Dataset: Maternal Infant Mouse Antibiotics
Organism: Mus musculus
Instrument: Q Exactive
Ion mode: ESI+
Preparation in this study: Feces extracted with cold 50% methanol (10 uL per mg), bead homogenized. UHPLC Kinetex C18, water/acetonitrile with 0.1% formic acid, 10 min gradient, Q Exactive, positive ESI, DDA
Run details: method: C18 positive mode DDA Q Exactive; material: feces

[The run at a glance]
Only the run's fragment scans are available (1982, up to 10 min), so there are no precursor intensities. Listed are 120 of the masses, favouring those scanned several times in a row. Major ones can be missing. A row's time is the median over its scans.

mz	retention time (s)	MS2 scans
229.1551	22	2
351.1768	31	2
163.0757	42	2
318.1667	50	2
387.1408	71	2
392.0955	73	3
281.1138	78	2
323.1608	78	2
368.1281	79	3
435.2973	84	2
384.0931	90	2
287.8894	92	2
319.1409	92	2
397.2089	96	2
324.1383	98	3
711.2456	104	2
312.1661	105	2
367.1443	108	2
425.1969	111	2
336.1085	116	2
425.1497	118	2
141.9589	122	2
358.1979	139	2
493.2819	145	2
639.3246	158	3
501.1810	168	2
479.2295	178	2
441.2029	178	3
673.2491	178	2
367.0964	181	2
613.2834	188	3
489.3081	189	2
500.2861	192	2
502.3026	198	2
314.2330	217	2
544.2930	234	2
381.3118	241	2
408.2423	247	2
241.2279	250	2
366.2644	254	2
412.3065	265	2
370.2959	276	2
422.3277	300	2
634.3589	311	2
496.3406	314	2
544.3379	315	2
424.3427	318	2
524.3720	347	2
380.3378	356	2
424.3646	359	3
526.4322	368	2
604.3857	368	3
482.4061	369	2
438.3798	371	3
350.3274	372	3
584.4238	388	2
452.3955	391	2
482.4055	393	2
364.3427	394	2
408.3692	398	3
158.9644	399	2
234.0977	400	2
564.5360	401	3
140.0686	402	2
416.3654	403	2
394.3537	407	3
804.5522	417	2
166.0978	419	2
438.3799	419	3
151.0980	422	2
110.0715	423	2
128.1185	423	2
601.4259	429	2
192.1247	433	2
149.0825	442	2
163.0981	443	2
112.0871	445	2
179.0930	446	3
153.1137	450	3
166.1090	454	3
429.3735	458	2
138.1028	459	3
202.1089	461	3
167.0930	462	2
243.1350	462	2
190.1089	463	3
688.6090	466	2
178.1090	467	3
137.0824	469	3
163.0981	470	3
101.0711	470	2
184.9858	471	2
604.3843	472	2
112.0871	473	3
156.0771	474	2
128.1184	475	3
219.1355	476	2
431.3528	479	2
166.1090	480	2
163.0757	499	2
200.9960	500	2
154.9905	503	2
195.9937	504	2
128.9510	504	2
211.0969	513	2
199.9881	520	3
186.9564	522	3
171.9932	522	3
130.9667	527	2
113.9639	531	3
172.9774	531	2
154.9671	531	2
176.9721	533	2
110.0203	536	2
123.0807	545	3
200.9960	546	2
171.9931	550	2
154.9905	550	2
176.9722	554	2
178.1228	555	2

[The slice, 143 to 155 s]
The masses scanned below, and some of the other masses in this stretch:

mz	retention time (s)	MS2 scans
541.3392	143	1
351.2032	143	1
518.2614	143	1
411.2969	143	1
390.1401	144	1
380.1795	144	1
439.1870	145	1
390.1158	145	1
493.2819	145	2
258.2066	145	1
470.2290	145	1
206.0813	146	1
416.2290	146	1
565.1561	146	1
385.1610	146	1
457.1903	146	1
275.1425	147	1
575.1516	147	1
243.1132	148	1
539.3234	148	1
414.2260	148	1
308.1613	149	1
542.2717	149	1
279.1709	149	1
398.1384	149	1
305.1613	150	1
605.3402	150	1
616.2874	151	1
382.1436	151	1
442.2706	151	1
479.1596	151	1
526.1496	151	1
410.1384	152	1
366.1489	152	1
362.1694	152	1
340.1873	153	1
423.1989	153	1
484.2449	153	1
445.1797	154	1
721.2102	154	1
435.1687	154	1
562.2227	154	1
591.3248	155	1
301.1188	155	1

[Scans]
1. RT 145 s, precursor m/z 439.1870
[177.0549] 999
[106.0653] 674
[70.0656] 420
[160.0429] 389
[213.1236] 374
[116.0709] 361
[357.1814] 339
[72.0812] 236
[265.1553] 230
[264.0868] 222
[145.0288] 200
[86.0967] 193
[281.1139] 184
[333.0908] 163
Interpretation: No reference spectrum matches. Ranked ion formulas (unconfirmed): C24H27N2O6+, score 0.86. Top candidate: [M+H]+ of C24H26N2O6. Under C24H27N2O6+: fragment formulas: 357.1814 C20H25N2O4+, 281.1139 C13H17N2O5+, 265.1553 C14H21N2O3+, 264.0868 C13H14NO5+, 213.1236 C10H17N2O3+, 177.0549 C10H9O3+, 145.0288 C9H5O2+, 116.0709 C5H10NO2+, 106.0653 C7H8N+, 86.0967 C5H12N+, 72.0812 C4H10N+, 70.0656 C4H8N+.

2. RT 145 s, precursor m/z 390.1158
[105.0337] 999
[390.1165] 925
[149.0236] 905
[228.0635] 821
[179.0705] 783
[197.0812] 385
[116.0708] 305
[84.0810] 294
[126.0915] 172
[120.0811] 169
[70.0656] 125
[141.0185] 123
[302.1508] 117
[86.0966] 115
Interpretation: C17H21NNaO8+; most likely C17H21NO8 as [M+Na]+. No structure assigned. Another ion of the same compound would help confirm this.
Peak assignments: 390.1165: C17H21NNaO8+ (precursor) | 228.0635: C11H11NNaO3+ (loss of C6H10O5) | 197.0812: C10H13O4+ (loss of C7H8NNaO4) | 179.0705: C10H11O3+ | 149.0236: C8H5O3+ | 141.0185: C6H5O4+ | 126.0915: C7H12NO+ | 120.0811: C8H10N+ | 116.0708: C5H10NO2+ | 105.0337: C7H5O+ | 86.0966: C5H12N+ | 84.0810: C5H10N+ | 70.0656: C4H8N+

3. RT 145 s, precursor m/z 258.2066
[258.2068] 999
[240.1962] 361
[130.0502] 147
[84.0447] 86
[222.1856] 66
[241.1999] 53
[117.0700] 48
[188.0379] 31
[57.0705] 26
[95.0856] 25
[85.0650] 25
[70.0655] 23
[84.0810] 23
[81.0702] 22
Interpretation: C14H28NO3+; most likely C14H27NO3 as [M+H]+. No structure assigned.
Peak assignments: 258.2068: C14H28NO3+ (precursor) | 240.1962: C14H26NO2+ (loss of H2O) | 222.1856: C14H24NO+ (loss of 2 H2O) | 130.0502: C5H8NO3+ (loss of C9H20) | 117.0700: C9H9+ | 95.0856: C7H11+ (loss of C7H17NO3) | 85.0650: C5H9O+ (loss of C9H19NO2) | 84.0810: C5H10N+ (loss of C9H18O3) | 84.0447: C4H6NO+ (loss of C10H22O2) | 81.0702: C6H9+ (loss of C8H19NO3) | 70.0655: C4H8N+ (loss of C10H20O3) | 57.0705: C4H9+
Possible structures for C14H27NO3 [M+H]+ (probability): CC1NC(CCCCCCCC(=O)O)CCC1O: 0.15 | something else: 0.85

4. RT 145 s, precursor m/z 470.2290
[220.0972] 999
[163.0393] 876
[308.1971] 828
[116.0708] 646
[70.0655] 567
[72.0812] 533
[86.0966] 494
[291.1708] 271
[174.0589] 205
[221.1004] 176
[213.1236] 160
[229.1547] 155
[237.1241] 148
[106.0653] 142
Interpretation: [M+H]+ of C25H31N3O6; a weak lead is NCCCN(CCCCNC(=O)C=Cc1ccc(O)c(O)c1)C(=O)C=Cc1ccc(O)c(O)c1 or something close to it.
Peak assignments: 308.1971: C16H26N3O3+ (loss of C9H6O3) | 291.1708: C16H23N2O3+ (loss of C9H9NO3) | 237.1241: C12H17N2O3+ | 229.1547: C11H21N2O3+ | 220.0972: C12H14NO3+ | 213.1236: C10H17N2O3+ | 163.0393: C9H7O3+ | 116.0708: C5H10NO2+ | 106.0653: C7H8N+ | 86.0966: C5H12N+ | 72.0812: C4H10N+ | 70.0655: C4H8N+

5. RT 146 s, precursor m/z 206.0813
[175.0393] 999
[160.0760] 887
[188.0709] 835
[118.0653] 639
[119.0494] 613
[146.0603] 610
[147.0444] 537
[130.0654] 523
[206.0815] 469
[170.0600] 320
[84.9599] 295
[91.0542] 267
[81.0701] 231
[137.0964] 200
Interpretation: Ion formula C11H12NO3+; adduct and structure open.
Peak assignments: 206.0815: C11H12NO3+ (precursor) | 188.0709: C11H10NO2+ (loss of H2O) | 175.0393: C10H7O3+ (loss of CH5N) | 170.0600: C11H8NO+ (loss of 2 H2O) | 160.0760: C10H10NO+ (loss of CH2O2) | 147.0444: C9H7O2+ (loss of C2H5NO) | 146.0603: C9H8NO+ (loss of C2H4O2) | 130.0654: C9H8N+ (loss of C2H4O3) | 119.0494: C8H7O+ (loss of C3H5NO2) | 118.0653: C8H8N+ (loss of C3H4O3) | 91.0542: C7H7+ (loss of C4H5NO3) | 81.0701: C6H9+ (loss of C5H3NO3)

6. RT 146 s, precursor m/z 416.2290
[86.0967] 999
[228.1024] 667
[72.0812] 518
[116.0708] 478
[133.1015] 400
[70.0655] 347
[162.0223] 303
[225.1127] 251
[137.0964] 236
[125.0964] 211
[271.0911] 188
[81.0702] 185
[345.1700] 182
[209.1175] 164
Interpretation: Best ion formula, uncertain: C20H34NO8+.
Peak assignments: 345.1700: C20H25O5+ | 228.1024: C14H14NO2+ | 225.1127: C12H17O4+ (loss of C8H17NO4) | 209.1175: C12H17O3+ | 137.0964: C9H13O+ | 133.1015: C10H13+ | 125.0964: C8H13O+ | 81.0702: C6H9+

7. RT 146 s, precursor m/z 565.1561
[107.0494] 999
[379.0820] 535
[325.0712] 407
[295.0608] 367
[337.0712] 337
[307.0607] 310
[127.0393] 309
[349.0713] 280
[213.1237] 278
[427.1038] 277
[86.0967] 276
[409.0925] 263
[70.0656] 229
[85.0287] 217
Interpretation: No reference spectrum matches. No confident formula. Fragments with one fitting formula: 127.0393 C6H7O3+, 107.0494 C7H7O+, 86.0967 C5H12N+, 85.0287 C4H5O2+, 70.0656 C4H8N+. Often a marker: 86.0967 (leucine or isoleucine immonium), 70.0656 (proline immonium); isomers are possible.

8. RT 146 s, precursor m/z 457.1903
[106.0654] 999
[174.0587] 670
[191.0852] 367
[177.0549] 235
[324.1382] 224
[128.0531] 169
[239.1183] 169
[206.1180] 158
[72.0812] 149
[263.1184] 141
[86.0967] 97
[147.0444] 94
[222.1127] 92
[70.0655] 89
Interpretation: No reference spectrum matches. No confident formula. Fragments with one fitting formula: 106.0654 C7H8N+, 86.0967 C5H12N+, 72.0812 C4H10N+, 70.0655 C4H8N+.

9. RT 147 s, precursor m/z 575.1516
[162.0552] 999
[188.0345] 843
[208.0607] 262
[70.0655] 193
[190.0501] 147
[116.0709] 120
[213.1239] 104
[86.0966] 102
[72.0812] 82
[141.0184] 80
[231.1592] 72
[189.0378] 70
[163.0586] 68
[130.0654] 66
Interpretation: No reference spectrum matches. Ranked ion formulas (unconfirmed): C26H27N2O13+, score 0.36. Fragments with one fitting formula: 141.0184 C6H5O4+, 130.0654 C9H8N+, 116.0709 C5H10NO2+, 86.0966 C5H12N+, 72.0812 C4H10N+, 70.0655 C4H8N+. Often a marker: 70.0655 (proline immonium); isomers are possible.

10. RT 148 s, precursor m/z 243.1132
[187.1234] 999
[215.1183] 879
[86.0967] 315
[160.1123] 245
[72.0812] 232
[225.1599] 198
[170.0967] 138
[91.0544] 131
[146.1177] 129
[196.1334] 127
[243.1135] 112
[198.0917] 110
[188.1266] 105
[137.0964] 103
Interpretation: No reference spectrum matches. Ranked ion formulas (unconfirmed): C14H15N2O2+, score 0.89. Under C14H15N2O2+: fragment formulas: 215.1183 C13H15N2O+, 198.0917 C13H12NO+, 187.1234 C12H15N2+, 170.0967 C12H12N+, 160.1123 C11H14N+, 91.0544 C7H7+, 72.0812 C4H10N+. Mass differences fit CO to 215.1183, CH3NO to 198.0917.

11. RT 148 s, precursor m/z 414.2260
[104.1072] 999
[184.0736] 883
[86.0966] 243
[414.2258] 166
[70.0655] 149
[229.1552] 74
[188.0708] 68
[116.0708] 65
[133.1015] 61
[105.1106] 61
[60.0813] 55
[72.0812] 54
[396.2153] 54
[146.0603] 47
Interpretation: Tentatively the lipid LPC 9:0;O (C17H36NO8P, [M+H]+).
Peak assignments: 414.2258: C17H37NO8P+ (precursor) | 396.2153: C17H35NO7P+ (loss of H2O) | 188.0708: C11H10NO2+ | 184.0736: C5H15NO4P+ | 146.0603: C9H8NO+ | 133.1015: C10H13+ | 116.0708: C5H10NO2+ | 104.1072: C5H14NO+ | 86.0966: C5H12N+ | 72.0812: C4H10N+ | 70.0655: C4H8N+ | 60.0813: C3H10N+

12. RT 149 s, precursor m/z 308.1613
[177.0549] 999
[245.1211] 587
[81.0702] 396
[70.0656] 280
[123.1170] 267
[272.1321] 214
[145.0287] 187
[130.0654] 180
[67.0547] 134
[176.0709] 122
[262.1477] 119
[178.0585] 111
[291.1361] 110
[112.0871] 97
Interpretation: C15H22N3O4+; most likely C15H21N3O4 as [M+H]+. No structure assigned.
Peak assignments: 177.0549: C10H9O3+ (loss of C5H13N3O) | 176.0709: C10H10NO2+ (loss of C5H12N2O2) | 145.0287: C9H5O2+ (loss of C6H17N3O2) | 130.0654: C9H8N+ (loss of C6H14N2O4) | 123.1170: C9H15+ (loss of C6H7N3O4) | 112.0871: C5H10N3+ (loss of C10H12O4) | 81.0702: C6H9+ | 70.0656: C4H8N+ | 67.0547: C5H7+
Possible structures for C15H21N3O4 [M+H]+ (probability): COc1cc(C=CC(=O)NCCCCNC(N)=O)ccc1O: 0.47 | something else: 0.53

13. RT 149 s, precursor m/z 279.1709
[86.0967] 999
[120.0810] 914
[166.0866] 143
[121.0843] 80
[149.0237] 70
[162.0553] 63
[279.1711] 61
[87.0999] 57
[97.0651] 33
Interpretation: C15H22N2O3, [M+H]+: H-Leu-Phe-OH or an isomer (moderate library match). CC(C)CC(N)C(=O)NC(Cc1ccccc1)C(=O)O.
Peak assignments: 279.1711: C15H23N2O3+ (precursor) | 166.0866: C9H12NO2+ (loss of C6H11NO) | 149.0237: C8H5O3+ (loss of C7H18N2) | 120.0810: C8H10N+ (loss of C7H13NO3) | 97.0651: C6H9O+ (loss of C9H14N2O2) | 86.0967: C5H12N+ (loss of C10H11NO3)

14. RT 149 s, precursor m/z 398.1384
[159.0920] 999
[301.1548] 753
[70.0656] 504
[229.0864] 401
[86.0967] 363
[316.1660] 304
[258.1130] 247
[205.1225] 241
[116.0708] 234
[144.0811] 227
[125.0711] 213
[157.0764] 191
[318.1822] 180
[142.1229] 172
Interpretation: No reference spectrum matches. Ranked ion formulas (unconfirmed): C17H24N3O6S+, score 0.61; C20H21ClN5O2+, score 0.39. Top candidate: [M+H]+ of C17H23N3O6S. Under C17H24N3O6S+: fragments: 318.1822 C17H24N3O3+, 316.1660 C17H22N3O3+, 301.1548 C17H21N2O3+, 205.1225 C13H17O2+, 159.0920 C10H11N2+, 157.0764 C10H9N2+, 144.0811 C10H10N+, 142.1229 C8H16NO+, 125.0711 C6H9N2O+, 116.0708 C5H10NO2+, 86.0967 C5H12N+, 70.0656 C4H8N+. Mass differences fit SO3 to 318.1822.

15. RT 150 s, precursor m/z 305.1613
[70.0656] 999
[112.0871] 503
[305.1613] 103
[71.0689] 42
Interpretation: Best ion formula, uncertain: C15H21N4O3+.
Peak assignments: 305.1613: C15H21N4O3+ (precursor) | 112.0871: C5H10N3+ (loss of C10H11NO3) | 70.0656: C4H8N+
Possible structures for C15H20N4O3 [M+H]+ (probability): COc1cc(C=CC(=O)NC2CCCN2C(=N)N)ccc1O (in silico): 0.13 | something else: 0.87

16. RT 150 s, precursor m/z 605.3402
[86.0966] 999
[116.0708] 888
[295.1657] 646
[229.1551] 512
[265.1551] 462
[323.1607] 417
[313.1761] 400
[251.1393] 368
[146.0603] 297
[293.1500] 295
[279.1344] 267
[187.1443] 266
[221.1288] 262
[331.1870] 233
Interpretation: C27H49N4O11+; most likely C27H48N4O11 as [M+H]+. No structure assigned.
Peak assignments: 331.1870: C15H27N2O6+ | 323.1607: C16H23N2O5+ | 313.1761: C15H25N2O5+ | 295.1657: C15H23N2O4+ | 293.1500: C15H21N2O4+ | 279.1344: C14H19N2O4+ | 265.1551: C14H21N2O3+ | 251.1393: C13H19N2O3+ | 229.1551: C11H21N2O3+ | 221.1288: C12H17N2O2+ | 187.1443: C9H19N2O2+ | 146.0603: C9H8NO+ | 116.0708: C5H10NO2+ | 86.0966: C5H12N+

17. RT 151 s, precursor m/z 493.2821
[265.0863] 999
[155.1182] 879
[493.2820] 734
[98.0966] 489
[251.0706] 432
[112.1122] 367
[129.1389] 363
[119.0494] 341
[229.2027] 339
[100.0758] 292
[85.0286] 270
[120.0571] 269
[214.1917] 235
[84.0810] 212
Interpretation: [M+H]+ of C28H36N4O4; a weak lead is O=C1C2c3cc(ccc3OC2c2ccc(O)cc2)C2CC(O)=NCCCN1CCCCNCCCN2 or something close to it.
Peak assignments: 493.2820: C28H37N4O4+ (precursor) | 265.0863: C17H13O3+ | 251.0706: C16H11O3+ | 229.2027: C11H25N4O+ | 214.1917: C11H24N3O+ | 155.1182: C8H15N2O+ | 129.1389: C7H17N2+ | 120.0571: C8H8O+• | 119.0494: C8H7O+ | 112.1122: C7H14N+ | 100.0758: C5H10NO+ | 98.0966: C6H12N+ | 85.0286: C4H5O2+ | 84.0810: C5H10N+
Possible structures for C28H36N4O4 [M+H]+ (probability): O=C1C2c3cc(ccc3OC2c2ccc(O)cc2)C2CC(O)=NCCCN1CCCCNCCCN2: 0.38 | O=C1CC2NCCCNCCCCN(CCCN1)C(=O)C=Cc1ccc(O)c(c1)Oc1ccc2cc1: 0.10 | O=C1CC2NCCCNCCCCN(CCCN1)C(=O)C1c3c(cccc32)OC1c1ccc(O)cc1: 0.05 | something else: 0.47

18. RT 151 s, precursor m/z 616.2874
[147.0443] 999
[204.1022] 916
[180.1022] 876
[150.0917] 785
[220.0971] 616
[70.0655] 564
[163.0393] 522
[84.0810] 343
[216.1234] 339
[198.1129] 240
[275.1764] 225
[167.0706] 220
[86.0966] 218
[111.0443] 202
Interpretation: C31H42N3O10+; most likely C31H41N3O10 as [M+H]+. No structure assigned.
Peak assignments: 275.1764: C16H23N2O2+ | 220.0971: C12H14NO3+ | 216.1234: C10H18NO4+ | 204.1022: C12H14NO2+ | 198.1129: C10H16NO3+ | 180.1022: C10H14NO2+ | 167.0706: C9H11O3+ | 163.0393: C9H7O3+ | 150.0917: C9H12NO+ | 147.0443: C9H7O2+ | 111.0443: C6H7O2+ | 86.0966: C5H12N+ | 84.0810: C5H10N+ | 70.0655: C4H8N+
Possible structures for C31H41N3O10 [M+H]+ (probability): O=C(C=Cc1ccc(O)cc1)NCCCN(CCCCNCC(=O)C(O)C(O)C(O)CO)C(=O)C=Cc1ccc(O)c(O)c1 (in silico): 0.12 | something else: 0.88

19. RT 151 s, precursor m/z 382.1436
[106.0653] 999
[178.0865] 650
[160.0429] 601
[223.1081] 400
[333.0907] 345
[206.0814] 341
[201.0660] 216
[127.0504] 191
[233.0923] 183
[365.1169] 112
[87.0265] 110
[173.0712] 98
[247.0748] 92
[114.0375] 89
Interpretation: C17H24N3O5S+; most likely C17H23N3O5S as [M+H]+. No structure assigned.
Peak assignments: 365.1169: C17H21N2O5S+ (loss of NH3) | 333.0907: C16H17N2O4S+ | 247.0748: C9H15N2O4S+ (loss of C8H9NO) | 233.0923: C12H13N2O3+ (loss of C5H11NO2S) | 223.1081: C11H15N2O3+ (loss of C6H9NO2S) | 206.0814: C11H12NO3+ (loss of C6H12N2O2S) | 201.0660: C11H9N2O2+ (loss of C6H15NO3S) | 178.0865: C10H12NO2+ | 173.0712: C10H9N2O+ | 160.0429: C6H10NO2S+ | 127.0504: C5H7N2O2+ | 114.0375: C5H8NS+ | 106.0653: C7H8N+ | 87.0265: C4H7S+
Possible structures for C17H23N3O5S [M+H]+ (probability): COC(=O)C(NC(=O)C(N)c1ccccc1)C1NC(C(=O)O)C(C)(C)S1 (in silico): 0.14 | something else: 0.86

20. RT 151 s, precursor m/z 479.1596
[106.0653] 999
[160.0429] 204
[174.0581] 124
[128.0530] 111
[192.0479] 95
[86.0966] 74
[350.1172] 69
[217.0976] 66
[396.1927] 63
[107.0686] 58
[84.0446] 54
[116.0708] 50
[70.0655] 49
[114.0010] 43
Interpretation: C21H27N4O7S+; most likely C21H26N4O7S as [M+H]+. No structure assigned. Class: Peptidomimetics.
Peak assignments: 350.1172: C16H20N3O4S+ (loss of C5H7NO3) | 217.0976: C12H13N2O2+ | 192.0479: C10H10NOS+ | 174.0581: C7H12NO2S+ | 160.0429: C6H10NO2S+ | 128.0530: C6H10NS+ | 116.0708: C5H10NO2+ | 114.0010: C4H4NOS+ | 106.0653: C7H8N+ | 86.0966: C5H12N+ | 84.0446: C4H6NO+ | 70.0655: C4H8N+
Possible structures (probability): CC1(C)SC2C(NC(=O)C(NC(=O)CCC(N)C(=O)O)c3ccccc3)C(=O)N2C1C(=O)O as [M+H]+ (in silico): 0.20 | Lenampicillin, Cc1oc(=O)oc1COC(=O)C1N2C(=O)C(NC(=O)C(N)c3ccccc3)C2SC1(C)C as [M+NH4]+: 0.07 | something else: 0.73

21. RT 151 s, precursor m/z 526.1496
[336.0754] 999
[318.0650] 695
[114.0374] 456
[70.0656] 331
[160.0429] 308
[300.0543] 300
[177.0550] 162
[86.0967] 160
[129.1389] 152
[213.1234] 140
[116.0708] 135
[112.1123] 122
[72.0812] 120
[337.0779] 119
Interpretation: Best ion formula, uncertain: C22H28N3O10S+.
Peak assignments: 336.0754: C12H18NO8S+ (loss of C10H10N2O2) | 318.0650: C12H16NO7S+ | 300.0543: C12H14NO6S+ | 213.1234: C10H17N2O3+ | 177.0550: C10H9O3+ | 160.0429: C6H10NO2S+ | 129.1389: C7H17N2+ | 116.0708: C5H10NO2+ | 114.0374: C5H8NS+ | 112.1123: C7H14N+ | 86.0967: C5H12N+ | 72.0812: C4H10N+ | 70.0656: C4H8N+

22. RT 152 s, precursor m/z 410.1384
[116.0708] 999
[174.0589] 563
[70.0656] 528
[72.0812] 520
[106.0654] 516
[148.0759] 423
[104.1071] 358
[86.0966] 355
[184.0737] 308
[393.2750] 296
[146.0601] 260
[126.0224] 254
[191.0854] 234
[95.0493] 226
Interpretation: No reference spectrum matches. Ranked ion formulas (unconfirmed): C18H24N3O6S+, score 0.64. Top candidate: [M+H]+ of C18H23N3O6S. Under C18H24N3O6S+: peaks explained: 174.0589 C7H12NO2S+, 148.0759 C9H10NO+, 146.0601 C9H8NO+, 126.0224 C2H8NO3S+, 116.0708 C5H10NO2+, 106.0654 C7H8N+, 104.1071 C5H14NO+, 95.0493 C6H7O+, 86.0966 C5H12N+, 72.0812 C4H10N+, 70.0656 C4H8N+.

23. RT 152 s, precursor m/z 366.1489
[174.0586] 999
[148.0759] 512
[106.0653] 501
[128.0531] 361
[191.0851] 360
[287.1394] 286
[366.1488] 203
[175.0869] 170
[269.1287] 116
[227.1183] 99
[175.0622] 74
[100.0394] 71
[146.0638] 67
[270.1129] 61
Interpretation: C17H24N3O4S+; most likely C17H23N3O4S as [M+H]+. No structure assigned.
Peak assignments: 366.1488: C17H24N3O4S+ (precursor) | 287.1394: C16H19N2O3+ (loss of CH5NOS) | 270.1129: C16H16NO3+ | 269.1287: C16H17N2O2+ | 227.1183: C14H15N2O+ (loss of C3H9NO3S) | 175.0869: C10H11N2O+ (loss of C7H13NO3S) | 174.0586: C7H12NO2S+ (loss of C10H12N2O2) | 148.0759: C9H10NO+ | 146.0638: C6H12NOS+ | 128.0531: C6H10NS+ | 106.0653: C7H8N+ | 100.0394: C4H6NO2+
Possible structures for C17H23N3O4S [M+H]+ (probability): CC(=O)NC(C(=O)NCC1NC(C(=O)O)C(C)(C)S1)c1ccccc1 (in silico): 0.15 | CC(=O)C(NC(=O)C(N)c1ccccc1)C1NC(C(=O)O)C(C)(C)S1: 0.09 | something else: 0.76

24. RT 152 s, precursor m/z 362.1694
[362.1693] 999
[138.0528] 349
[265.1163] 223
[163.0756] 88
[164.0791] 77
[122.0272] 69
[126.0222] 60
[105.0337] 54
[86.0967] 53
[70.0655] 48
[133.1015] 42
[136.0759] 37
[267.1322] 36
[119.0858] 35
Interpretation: [M+Na]+ of C16H25N3O5; a weak lead is CCC(C)C(NC(=O)C1CCC(=O)N1)C(=O)N1CCCC1C(=O)O or something close to it. Another ion of the same compound would help confirm this.
Peak assignments: 362.1693: C16H25N3NaO5+ (precursor) | 267.1322: C11H20N2NaO4+ (loss of C5H5NO) | 265.1163: C11H18N2NaO4+ (loss of C5H7NO) | 164.0791: C6H11N3NaO+ (loss of C10H14O4) | 163.0756: C10H11O2+ (loss of C6H14N3NaO3) | 138.0528: C5H9NNaO2+ | 136.0759: C8H10NO+ | 133.1015: C10H13+ | 119.0858: C9H11+ | 105.0337: C7H5O+ | 86.0967: C5H12N+ | 70.0655: C4H8N+

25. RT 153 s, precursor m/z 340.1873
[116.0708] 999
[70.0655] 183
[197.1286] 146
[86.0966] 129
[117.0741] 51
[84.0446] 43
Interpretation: Comes out with scan 24, and the two masses fit one molecule, C16H25N3O5, as [M+Na]+ there and [M+H]+ here. [M+H]+ of C16H25N3O5; a weak lead is CCC(C)C(NC(=O)C1CCC(=O)N1)C(=O)N1CCCC1C(=O)O or something close to it.
Peak assignments: 197.1286: C10H17N2O2+ (loss of C6H9NO3) | 116.0708: C5H10NO2+ | 86.0966: C5H12N+ | 84.0446: C4H6NO+ | 70.0655: C4H8N+

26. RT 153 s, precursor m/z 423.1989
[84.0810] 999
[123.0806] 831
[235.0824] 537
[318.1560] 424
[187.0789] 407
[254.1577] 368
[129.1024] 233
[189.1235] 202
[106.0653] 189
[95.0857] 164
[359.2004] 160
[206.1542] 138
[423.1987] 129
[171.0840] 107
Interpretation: C18H35N2O5S2+; most likely C18H34N2O5S2 as [M+H]+. No structure assigned.
Peak assignments: 423.1987: C18H35N2O5S2+ (precursor) | 359.2004: C17H31N2O4S+ (loss of CH4OS) | 318.1560: C15H28NO2S2+ (loss of C3H7NO3) | 254.1577: C14H24NOS+ (loss of C4H11NO4S) | 235.0824: C10H19O2S2+ (loss of C8H16N2O3) | 206.1542: C13H20NO+ | 189.1235: C8H17N2O3+ | 187.0789: C9H15O2S+ | 171.0840: C9H15OS+ | 129.1024: C6H13N2O+ | 123.0806: C8H11O+ | 106.0653: C7H8N+ | 95.0857: C7H11+ | 84.0810: C5H10N+

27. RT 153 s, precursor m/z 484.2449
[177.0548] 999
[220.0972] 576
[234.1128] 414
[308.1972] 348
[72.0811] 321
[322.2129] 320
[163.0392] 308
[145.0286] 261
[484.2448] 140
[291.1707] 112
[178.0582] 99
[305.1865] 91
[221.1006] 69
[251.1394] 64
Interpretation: Tentative: Caffeoyl,feruloyl-spermidine (C26H33N3O6, [M+H]+), C(CCNCCCCNC(=O)C=Cc1ccc(O)c(OC)c1)NC(=O)C=Cc1ccc(O)c(O)c1, or a close isomer.
Peak assignments: 484.2448: C26H34N3O6+ (precursor) | 322.2129: C17H28N3O3+ (loss of C9H6O3) | 308.1972: C16H26N3O3+ (loss of C10H8O3) | 291.1707: C16H23N2O3+ (loss of C10H11NO3) | 220.0972: C12H14NO3+ | 177.0548: C10H9O3+ | 163.0392: C9H7O3+

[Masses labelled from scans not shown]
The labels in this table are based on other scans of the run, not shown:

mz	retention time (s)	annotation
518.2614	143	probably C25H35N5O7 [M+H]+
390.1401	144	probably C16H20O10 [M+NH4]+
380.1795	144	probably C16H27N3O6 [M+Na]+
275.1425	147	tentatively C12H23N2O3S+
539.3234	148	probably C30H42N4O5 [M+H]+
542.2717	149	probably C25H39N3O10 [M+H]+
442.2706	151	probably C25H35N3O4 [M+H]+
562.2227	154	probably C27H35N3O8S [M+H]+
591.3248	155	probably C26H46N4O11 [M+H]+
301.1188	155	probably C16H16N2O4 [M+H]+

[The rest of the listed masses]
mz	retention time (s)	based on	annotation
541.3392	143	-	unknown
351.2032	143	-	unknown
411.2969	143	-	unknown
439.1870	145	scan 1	unknown
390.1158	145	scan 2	probably C17H21NO8 [M+Na]+
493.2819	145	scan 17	tentatively O=C1C2c3cc(ccc3OC2c2ccc(O)cc2)C2CC(O)=NCCCN1CCCCNCCCN2 or an isomer, C28H36N4O4 [M+H]+
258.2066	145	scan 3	probably C14H27NO3 [M+H]+
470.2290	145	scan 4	tentatively NCCCN(CCCCNC(=O)C=Cc1ccc(O)c(O)c1)C(=O)C=Cc1ccc(O)c(O)c1 or an isomer, C25H31N3O6 [M+H]+
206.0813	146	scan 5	C11H12NO3+
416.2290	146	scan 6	tentatively C20H34NO8+
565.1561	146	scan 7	unknown
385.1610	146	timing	probably [M+NH4]+ of the molecule that gives 390.1158 (C17H21NO8)
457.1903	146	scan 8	unknown
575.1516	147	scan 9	unknown
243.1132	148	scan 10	unknown
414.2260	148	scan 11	tentatively LPC 9:0;O, C17H36NO8P [M+H]+
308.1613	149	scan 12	probably C15H21N3O4 [M+H]+
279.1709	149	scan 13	tentatively H-Leu-Phe-OH or an isomer, C15H22N2O3 [M+H]+
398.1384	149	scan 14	unknown
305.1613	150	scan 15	tentatively C15H21N4O3+
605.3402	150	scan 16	probably C27H48N4O11 [M+H]+
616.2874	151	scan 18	probably C31H41N3O10 [M+H]+
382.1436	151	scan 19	probably C17H23N3O5S [M+H]+
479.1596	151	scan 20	probably C21H26N4O7S [M+H]+
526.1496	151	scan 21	tentatively C22H28N3O10S+
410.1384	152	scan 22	unknown
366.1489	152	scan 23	probably C17H23N3O4S [M+H]+
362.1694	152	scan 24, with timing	probably [M+Na]+ of the molecule that gives 340.1873 (tentatively CCC(C)C(NC(=O)C1CCC(=O)N1)C(=O)N1CCCC1C(=O)O or an isomer)
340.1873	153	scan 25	tentatively CCC(C)C(NC(=O)C1CCC(=O)N1)C(=O)N1CCCC1C(=O)O or an isomer, C16H25N3O5 [M+H]+
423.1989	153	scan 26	probably C18H34N2O5S2 [M+H]+
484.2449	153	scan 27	tentatively Caffeoyl,feruloyl-spermidine or an isomer, C26H33N3O6 [M+H]+
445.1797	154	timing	probably [M+Na]+ of the molecule that gives 423.1989 (C18H34N2O5S2)
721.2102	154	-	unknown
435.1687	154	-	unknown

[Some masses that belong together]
- At 145 s, 2 masses probably come from one molecule, C17H21NO8: 390.1158 [M+Na]+ and 385.1610 [M+NH4]+.
- At 153 s, 2 masses probably come from one molecule, tentatively CCC(C)C(NC(=O)C1CCC(=O)N1)C(=O)N1CCCC1C(=O)O or an isomer (C16H25N3O5): 340.1873 [M+H]+ and 362.1694 [M+Na]+.
- At 153 s, 2 masses probably come from one molecule, C18H34N2O5S2: 423.1989 [M+H]+ and 445.1797 [M+Na]+.